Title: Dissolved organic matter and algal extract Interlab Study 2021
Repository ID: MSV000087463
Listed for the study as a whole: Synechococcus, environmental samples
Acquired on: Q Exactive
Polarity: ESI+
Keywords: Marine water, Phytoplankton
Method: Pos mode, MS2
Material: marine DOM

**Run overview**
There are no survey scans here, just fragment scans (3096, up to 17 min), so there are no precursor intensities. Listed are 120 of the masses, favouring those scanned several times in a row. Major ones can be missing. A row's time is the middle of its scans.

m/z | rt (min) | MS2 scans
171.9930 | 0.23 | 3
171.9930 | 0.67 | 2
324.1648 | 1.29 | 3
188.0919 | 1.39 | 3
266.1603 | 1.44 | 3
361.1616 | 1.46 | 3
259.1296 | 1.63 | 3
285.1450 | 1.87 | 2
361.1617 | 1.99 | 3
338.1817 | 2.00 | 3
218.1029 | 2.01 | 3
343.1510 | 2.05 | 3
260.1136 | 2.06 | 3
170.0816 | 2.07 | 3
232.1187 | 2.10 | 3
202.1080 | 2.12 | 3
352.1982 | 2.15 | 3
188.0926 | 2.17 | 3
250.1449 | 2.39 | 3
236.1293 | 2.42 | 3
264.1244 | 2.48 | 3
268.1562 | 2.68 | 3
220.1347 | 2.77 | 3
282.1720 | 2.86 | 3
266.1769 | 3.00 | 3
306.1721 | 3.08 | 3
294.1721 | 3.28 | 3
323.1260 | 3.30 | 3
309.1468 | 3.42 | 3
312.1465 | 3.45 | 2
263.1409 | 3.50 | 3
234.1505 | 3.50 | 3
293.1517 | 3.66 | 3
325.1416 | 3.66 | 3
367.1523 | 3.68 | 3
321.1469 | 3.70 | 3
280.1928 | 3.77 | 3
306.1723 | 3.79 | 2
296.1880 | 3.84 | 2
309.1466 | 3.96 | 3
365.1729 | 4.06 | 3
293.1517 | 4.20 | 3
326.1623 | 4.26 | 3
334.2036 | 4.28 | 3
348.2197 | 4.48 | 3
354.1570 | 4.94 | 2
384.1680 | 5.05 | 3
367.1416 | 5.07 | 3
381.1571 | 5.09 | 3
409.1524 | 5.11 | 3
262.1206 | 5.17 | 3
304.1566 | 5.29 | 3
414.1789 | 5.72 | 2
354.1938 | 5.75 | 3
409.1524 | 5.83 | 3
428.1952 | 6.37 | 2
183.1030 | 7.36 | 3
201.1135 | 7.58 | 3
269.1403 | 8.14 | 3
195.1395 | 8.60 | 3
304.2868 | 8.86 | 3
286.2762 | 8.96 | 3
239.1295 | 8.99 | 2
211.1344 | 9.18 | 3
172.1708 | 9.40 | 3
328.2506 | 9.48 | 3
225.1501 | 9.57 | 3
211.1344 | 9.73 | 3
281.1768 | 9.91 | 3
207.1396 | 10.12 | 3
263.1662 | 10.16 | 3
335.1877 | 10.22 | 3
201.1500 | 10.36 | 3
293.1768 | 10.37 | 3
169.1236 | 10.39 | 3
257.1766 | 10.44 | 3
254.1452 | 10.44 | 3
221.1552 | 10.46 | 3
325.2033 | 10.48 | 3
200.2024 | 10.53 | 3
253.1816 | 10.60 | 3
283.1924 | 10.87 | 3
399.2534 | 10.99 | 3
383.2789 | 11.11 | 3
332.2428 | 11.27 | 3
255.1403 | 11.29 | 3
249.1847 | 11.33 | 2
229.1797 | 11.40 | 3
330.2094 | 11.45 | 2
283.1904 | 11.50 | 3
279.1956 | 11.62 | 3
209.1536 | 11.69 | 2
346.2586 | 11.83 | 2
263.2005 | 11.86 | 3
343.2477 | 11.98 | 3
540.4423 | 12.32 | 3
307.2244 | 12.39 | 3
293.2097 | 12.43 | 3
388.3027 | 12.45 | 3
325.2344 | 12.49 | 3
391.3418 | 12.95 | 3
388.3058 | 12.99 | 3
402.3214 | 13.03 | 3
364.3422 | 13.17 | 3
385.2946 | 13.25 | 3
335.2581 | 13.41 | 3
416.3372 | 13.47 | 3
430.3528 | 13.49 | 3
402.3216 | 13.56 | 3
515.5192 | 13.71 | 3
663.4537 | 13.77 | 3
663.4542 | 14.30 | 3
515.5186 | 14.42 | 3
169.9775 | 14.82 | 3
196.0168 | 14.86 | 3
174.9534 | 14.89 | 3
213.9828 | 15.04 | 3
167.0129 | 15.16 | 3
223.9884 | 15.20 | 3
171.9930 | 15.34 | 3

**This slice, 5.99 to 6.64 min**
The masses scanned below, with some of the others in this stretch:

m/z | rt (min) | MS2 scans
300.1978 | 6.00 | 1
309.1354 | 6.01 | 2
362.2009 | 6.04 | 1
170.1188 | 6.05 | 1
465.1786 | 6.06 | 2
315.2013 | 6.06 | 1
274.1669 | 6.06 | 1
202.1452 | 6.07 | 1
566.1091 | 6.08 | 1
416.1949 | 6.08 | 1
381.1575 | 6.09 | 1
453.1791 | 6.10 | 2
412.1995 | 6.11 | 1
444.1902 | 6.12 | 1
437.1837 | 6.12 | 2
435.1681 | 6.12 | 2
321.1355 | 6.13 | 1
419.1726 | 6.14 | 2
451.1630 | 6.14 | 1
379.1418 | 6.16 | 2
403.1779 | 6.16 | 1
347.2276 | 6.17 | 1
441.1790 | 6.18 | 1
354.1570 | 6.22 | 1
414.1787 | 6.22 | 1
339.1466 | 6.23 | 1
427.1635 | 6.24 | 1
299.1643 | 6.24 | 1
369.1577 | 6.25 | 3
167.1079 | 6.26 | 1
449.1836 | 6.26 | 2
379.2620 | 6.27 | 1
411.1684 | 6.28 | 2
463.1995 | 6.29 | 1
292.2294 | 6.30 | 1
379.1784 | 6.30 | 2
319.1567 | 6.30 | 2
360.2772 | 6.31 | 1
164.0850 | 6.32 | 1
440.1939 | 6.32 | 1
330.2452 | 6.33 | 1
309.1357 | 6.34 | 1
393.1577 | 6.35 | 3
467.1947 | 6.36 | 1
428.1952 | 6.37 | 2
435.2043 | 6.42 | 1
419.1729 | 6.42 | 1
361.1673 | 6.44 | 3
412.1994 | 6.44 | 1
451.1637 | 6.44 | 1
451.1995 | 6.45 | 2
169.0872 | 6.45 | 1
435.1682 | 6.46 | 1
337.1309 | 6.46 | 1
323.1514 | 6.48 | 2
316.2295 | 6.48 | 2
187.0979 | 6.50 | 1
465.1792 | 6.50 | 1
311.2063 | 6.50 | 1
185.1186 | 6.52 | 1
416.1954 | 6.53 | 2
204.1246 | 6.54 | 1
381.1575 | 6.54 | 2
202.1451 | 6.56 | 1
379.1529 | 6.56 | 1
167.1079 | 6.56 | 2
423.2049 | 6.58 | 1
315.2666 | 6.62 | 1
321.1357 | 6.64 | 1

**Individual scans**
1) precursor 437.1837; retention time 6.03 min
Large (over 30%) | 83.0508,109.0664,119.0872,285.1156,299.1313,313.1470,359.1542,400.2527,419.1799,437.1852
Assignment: Tentative composition C22H29O9+.
Candidates for C22H28O9 [M+H]+, with the chance of each: holocanthone, CC(=O)OC1C(=O)OC2CC3C(C)=CC(=O)C(O)C3(C)C3C4(O)OCC23C1C(C)C4O 0.37; other 0.63

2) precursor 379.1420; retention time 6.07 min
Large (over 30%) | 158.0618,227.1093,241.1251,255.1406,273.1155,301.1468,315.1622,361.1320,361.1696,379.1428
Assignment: Precursor loses H2O to 361.1320. Composition C19H23O8+; not identified further.

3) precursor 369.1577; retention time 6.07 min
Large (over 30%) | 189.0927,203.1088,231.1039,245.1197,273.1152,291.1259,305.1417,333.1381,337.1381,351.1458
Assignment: Precursor loses 2 H2O to 333.1381, CH2O2 + H2O to 305.1417, C6H12O6 to 189.0927. Ion C18H25O8+, likely [M+H]+ of C18H24O8; structure open.

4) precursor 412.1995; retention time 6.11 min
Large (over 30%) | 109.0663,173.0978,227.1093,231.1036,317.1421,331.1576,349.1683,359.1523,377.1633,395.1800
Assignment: Precursor loses H2O + NH3 to 377.1633. Tentative composition C20H30NO8+.

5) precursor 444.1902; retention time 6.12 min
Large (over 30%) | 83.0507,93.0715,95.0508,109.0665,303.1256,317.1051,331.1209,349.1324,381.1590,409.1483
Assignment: Ion C20H30NO10+, likely [M+NH4]+ of C20H26O10; structure open.

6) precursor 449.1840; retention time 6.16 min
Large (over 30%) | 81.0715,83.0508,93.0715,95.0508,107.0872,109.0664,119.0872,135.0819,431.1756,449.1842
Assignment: Ion C23H29O9+, likely [M+H]+ of C23H28O9; structure open.

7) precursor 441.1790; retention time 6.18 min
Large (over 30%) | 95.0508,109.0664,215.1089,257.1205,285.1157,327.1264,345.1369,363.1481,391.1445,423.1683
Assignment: Ion C21H29O10+, likely [M+H]+ of C21H28O10; structure open.

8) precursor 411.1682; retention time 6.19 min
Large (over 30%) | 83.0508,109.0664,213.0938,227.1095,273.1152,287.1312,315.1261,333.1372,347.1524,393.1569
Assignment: Ion C20H27O9+, likely [M+H]+ of C20H26O9; structure open.

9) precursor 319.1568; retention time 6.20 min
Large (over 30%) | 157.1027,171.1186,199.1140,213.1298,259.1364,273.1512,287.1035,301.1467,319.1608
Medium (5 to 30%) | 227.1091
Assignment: Composition C18H23O5+; not identified further.

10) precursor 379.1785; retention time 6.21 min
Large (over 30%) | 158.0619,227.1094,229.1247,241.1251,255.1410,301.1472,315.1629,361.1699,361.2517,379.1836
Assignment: Precursor loses H2O to 361.1699, CH2O2 + H2O to 315.1629. Ion C20H27O7+, likely [M+H]+ of C20H26O7; structure open.

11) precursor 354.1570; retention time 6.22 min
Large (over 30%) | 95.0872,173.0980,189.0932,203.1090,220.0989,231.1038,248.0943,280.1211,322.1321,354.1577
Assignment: Composition C17H24NO7+; not identified further.

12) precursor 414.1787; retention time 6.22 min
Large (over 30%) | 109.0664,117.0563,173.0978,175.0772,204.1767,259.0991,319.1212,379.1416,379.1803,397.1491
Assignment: Precursor loses H2O + NH3 to 379.1416. Tentative composition C19H28NO9+.

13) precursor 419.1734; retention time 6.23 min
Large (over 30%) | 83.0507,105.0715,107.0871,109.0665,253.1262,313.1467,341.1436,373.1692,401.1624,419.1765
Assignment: Composition C22H27O8+; not identified further.

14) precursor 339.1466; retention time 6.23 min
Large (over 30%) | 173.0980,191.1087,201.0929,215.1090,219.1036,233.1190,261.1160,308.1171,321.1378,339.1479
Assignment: Composition C17H23O7+; not identified further.

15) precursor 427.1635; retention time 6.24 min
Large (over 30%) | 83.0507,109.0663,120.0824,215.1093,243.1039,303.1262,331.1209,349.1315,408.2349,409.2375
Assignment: Fragments with one fitting formula: 120.0824 C8H10N+, 109.0663 C7H9O+, 83.0507 C5H7O+. Possible markers: 120.0824 (phenylalanine immonium). Formula: undetermined. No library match.

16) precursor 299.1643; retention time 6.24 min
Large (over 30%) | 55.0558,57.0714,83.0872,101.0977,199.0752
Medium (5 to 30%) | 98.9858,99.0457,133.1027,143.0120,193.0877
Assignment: Likely Bis(2-butoxyethyl) hydrogen phosphate, CCCCOCCOP(=O)(O)OCCOCCCC or a close isomer (C12H27O6P, [M+H]+). Likely class: Organic phosphoric acids and derivatives.
Candidates for C12H27O6P [M+H]+, with the chance of each: Bis(2-butoxyethyl) hydrogen phosphate, CCCCOCCOP(=O)(O)OCCOCCCC 0.44; other 0.56

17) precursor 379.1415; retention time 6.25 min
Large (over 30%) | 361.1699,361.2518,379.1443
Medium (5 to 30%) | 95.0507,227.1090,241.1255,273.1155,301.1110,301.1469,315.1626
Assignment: Tentative composition C19H23O8+.

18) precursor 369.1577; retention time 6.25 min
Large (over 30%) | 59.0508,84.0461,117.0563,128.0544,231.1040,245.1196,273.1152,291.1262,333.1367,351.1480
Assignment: Ion C18H25O8+, likely [M+H]+ of C18H24O8; structure open.

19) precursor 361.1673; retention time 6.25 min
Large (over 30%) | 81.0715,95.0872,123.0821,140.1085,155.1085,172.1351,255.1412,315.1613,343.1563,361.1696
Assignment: Ion C20H25O6+, likely [M+H]+ of C20H24O6; structure open.

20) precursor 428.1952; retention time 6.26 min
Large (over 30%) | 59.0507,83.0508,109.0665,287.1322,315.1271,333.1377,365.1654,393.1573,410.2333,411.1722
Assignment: Tentative composition C20H30NO9+.

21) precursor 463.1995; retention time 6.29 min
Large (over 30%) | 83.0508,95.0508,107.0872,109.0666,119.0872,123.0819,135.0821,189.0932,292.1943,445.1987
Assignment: Composition C24H31O9+; not identified further.

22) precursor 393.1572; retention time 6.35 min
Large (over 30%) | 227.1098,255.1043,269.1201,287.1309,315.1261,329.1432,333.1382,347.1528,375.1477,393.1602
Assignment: Composition C20H25O8+; not identified further.

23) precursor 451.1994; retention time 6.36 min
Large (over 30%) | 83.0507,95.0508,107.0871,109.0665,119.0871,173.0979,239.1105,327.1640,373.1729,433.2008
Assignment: Composition C23H31O9+; not identified further.

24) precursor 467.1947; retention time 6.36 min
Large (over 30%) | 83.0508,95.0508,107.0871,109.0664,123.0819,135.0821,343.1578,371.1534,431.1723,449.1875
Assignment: Composition C23H31O10+; not identified further.

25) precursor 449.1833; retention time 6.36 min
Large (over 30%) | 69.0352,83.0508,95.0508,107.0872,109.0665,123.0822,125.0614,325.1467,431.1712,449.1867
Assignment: Composition C23H29O9+; not identified further.

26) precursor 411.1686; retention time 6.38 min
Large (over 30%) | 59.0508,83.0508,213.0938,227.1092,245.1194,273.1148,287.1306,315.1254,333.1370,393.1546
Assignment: Ion C20H27O9+, likely [M+H]+ of C20H26O9; structure open.

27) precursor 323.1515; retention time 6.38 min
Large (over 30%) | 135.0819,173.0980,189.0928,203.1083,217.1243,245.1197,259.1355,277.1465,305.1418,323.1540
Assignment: Ion C17H23O6+, likely [M+H]+ of C17H22O6; structure open.

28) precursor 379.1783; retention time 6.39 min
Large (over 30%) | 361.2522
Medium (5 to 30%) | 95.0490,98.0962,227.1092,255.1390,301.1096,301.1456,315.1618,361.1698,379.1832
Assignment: Precursor loses H2O to 361.1698, CH2O2 + H2O to 315.1618. Ion C20H27O7+, likely [M+H]+ of C20H26O7; structure open.

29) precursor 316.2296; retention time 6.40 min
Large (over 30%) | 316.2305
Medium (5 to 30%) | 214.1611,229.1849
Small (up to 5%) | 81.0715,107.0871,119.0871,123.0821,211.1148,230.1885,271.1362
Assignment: Composition C20H30NO2+; not identified further.

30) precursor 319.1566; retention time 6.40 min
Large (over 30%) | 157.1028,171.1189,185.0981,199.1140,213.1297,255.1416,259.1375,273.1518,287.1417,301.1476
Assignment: Precursor loses H2O to 301.1476, CH2O2 to 273.1518, CH2O2 + H2O to 255.1416, C6H10O5 to 157.1028. Fragments with one fitting formula: 171.1189 C13H15+, 157.1028 C12H13+. Formula: undetermined. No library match.

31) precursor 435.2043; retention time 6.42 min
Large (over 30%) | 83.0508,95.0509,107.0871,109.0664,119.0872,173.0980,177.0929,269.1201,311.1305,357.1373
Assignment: Tentative composition C23H31O8+.

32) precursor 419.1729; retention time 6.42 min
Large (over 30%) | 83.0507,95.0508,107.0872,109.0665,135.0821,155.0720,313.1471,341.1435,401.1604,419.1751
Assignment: Composition C22H27O8+; not identified further.

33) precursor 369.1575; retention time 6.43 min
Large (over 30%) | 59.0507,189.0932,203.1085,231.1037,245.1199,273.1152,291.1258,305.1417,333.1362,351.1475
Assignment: Ion C18H25O8+, likely [M+H]+ of C18H24O8; structure open.

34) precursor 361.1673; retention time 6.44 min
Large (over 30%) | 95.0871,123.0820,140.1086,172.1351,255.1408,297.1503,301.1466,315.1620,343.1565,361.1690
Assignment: Composition C20H25O6+; not identified further.

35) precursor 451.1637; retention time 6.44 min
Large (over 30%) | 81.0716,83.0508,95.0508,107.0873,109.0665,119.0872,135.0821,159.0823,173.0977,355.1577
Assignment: Ion C22H27O10+, likely [M+H]+ of C22H26O10; structure open.

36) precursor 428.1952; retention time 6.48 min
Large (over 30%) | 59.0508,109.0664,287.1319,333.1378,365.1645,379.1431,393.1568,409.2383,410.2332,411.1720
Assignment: Ion C20H30NO9+, likely [M+NH4]+ of C20H26O9; structure open.

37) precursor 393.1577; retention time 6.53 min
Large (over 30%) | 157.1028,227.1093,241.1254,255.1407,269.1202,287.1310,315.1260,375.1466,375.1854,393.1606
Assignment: Composition C20H25O8+; not identified further.

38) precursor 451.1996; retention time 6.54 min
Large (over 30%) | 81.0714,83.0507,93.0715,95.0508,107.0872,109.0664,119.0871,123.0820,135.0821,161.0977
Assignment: Composition C23H31O9+; not identified further.

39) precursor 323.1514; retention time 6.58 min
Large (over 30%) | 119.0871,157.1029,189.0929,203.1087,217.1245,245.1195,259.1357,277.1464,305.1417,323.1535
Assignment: Ion C17H23O6+, likely [M+H]+ of C17H22O6; structure open.

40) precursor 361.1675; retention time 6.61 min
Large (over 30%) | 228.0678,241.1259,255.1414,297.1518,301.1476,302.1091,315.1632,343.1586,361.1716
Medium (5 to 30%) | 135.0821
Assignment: Precursor loses H2O to 343.1586, CH2O2 to 315.1632, C2H4O2 to 301.1476, CH2O2 + H2O to 297.1518. Formula: undetermined. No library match.

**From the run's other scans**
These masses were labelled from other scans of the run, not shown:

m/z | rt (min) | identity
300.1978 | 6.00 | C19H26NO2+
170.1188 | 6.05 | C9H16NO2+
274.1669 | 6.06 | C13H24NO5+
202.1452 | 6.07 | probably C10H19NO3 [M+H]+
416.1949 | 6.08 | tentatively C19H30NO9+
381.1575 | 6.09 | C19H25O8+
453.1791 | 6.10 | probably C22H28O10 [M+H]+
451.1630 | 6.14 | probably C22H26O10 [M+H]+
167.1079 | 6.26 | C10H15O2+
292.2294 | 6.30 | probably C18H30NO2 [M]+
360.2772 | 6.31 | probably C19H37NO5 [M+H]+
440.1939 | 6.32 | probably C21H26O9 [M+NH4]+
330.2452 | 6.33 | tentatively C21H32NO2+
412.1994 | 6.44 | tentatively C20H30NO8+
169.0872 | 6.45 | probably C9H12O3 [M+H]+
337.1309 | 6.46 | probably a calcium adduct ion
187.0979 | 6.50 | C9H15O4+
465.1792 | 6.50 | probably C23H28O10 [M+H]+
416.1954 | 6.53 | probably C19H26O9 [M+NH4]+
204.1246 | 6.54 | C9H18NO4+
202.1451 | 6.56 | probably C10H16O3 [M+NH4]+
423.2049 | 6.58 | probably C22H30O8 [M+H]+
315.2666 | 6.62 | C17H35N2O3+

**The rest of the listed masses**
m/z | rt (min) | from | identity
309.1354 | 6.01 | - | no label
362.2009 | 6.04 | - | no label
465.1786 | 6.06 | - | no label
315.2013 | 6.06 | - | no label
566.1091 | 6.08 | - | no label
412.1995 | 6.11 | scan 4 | tentatively C20H30NO8+
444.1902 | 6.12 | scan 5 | probably C20H26O10 [M+NH4]+
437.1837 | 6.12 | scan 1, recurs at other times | tentatively C22H29O9+ (perhaps background, or a peak's tail)
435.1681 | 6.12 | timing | probably [M+H-H2O]+ of the molecule that gives 453.1791 (C22H28O10)
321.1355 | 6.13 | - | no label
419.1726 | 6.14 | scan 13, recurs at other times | C22H27O8+ (perhaps background, or a peak's tail)
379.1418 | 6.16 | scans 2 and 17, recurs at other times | C19H23O8+ (perhaps background, or a peak's tail)
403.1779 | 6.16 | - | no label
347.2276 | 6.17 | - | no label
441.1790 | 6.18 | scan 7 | probably C21H28O10 [M+H]+
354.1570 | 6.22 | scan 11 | C17H24NO7+
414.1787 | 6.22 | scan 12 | tentatively C19H28NO9+
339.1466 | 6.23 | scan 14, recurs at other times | C17H23O7+ (perhaps background, or a peak's tail)
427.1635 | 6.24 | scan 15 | no label
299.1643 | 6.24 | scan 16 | likely Bis(2-butoxyethyl) hydrogen phosphate or an isomer, C12H27O6P [M+H]+, usually a lab contaminant
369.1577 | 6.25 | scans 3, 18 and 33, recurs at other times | probably C18H24O8 [M+H]+ (perhaps background, or a peak's tail)
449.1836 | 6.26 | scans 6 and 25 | probably C23H28O9 [M+H]+
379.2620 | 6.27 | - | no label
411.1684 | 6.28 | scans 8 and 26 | probably C20H26O9 [M+H]+
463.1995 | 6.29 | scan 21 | C24H31O9+
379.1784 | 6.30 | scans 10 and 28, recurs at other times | probably C20H26O7 [M+H]+ (perhaps background, or a peak's tail)
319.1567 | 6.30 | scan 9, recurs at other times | C18H23O5+ (perhaps background, or a peak's tail)
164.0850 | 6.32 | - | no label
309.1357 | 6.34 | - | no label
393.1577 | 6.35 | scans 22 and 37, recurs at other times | C20H25O8+ (perhaps background, or a peak's tail)
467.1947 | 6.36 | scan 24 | C23H31O10+
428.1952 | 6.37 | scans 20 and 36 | probably C20H26O9 [M+NH4]+
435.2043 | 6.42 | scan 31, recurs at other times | tentatively C23H31O8+ (perhaps background, or a peak's tail)
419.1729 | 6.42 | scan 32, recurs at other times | C22H27O8+ (perhaps background, or a peak's tail)
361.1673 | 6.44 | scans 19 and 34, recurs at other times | probably C20H24O6 [M+H]+ (perhaps background, or a peak's tail)
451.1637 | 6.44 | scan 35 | probably C22H26O10 [M+H]+
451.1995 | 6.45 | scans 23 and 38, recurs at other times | C23H31O9+ (perhaps background, or a peak's tail)
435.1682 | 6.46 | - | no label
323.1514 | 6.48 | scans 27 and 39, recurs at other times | probably C17H22O6 [M+H]+ (perhaps background, or a peak's tail)
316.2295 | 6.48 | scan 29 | C20H30NO2+
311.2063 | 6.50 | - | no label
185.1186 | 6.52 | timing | probably [M+H]+ of the molecule that gives 202.1451 (C10H16O3)
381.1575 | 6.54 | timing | probably [M+H-H2O]+ of the molecule that gives 416.1954 (C19H26O9)
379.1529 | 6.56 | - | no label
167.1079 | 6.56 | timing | probably [M+H-H2O]+ of the molecule that gives 202.1451 (C10H16O3)
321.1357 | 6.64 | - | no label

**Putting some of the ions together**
- At 6.10 min, 2 masses probably come from one molecule, C22H28O10: 453.1791 [M+H]+ and 435.1681 [M+H-H2O]+.
- At 6.53 min, 2 masses probably come from one molecule, C19H26O9: 416.1954 [M+NH4]+ and 381.1575 [M+H-H2O]+.
- At 6.56 min, 3 masses probably come from one molecule, C10H16O3: 202.1451 [M+NH4]+, 185.1186 [M+H]+ and 167.1079 [M+H-H2O]+.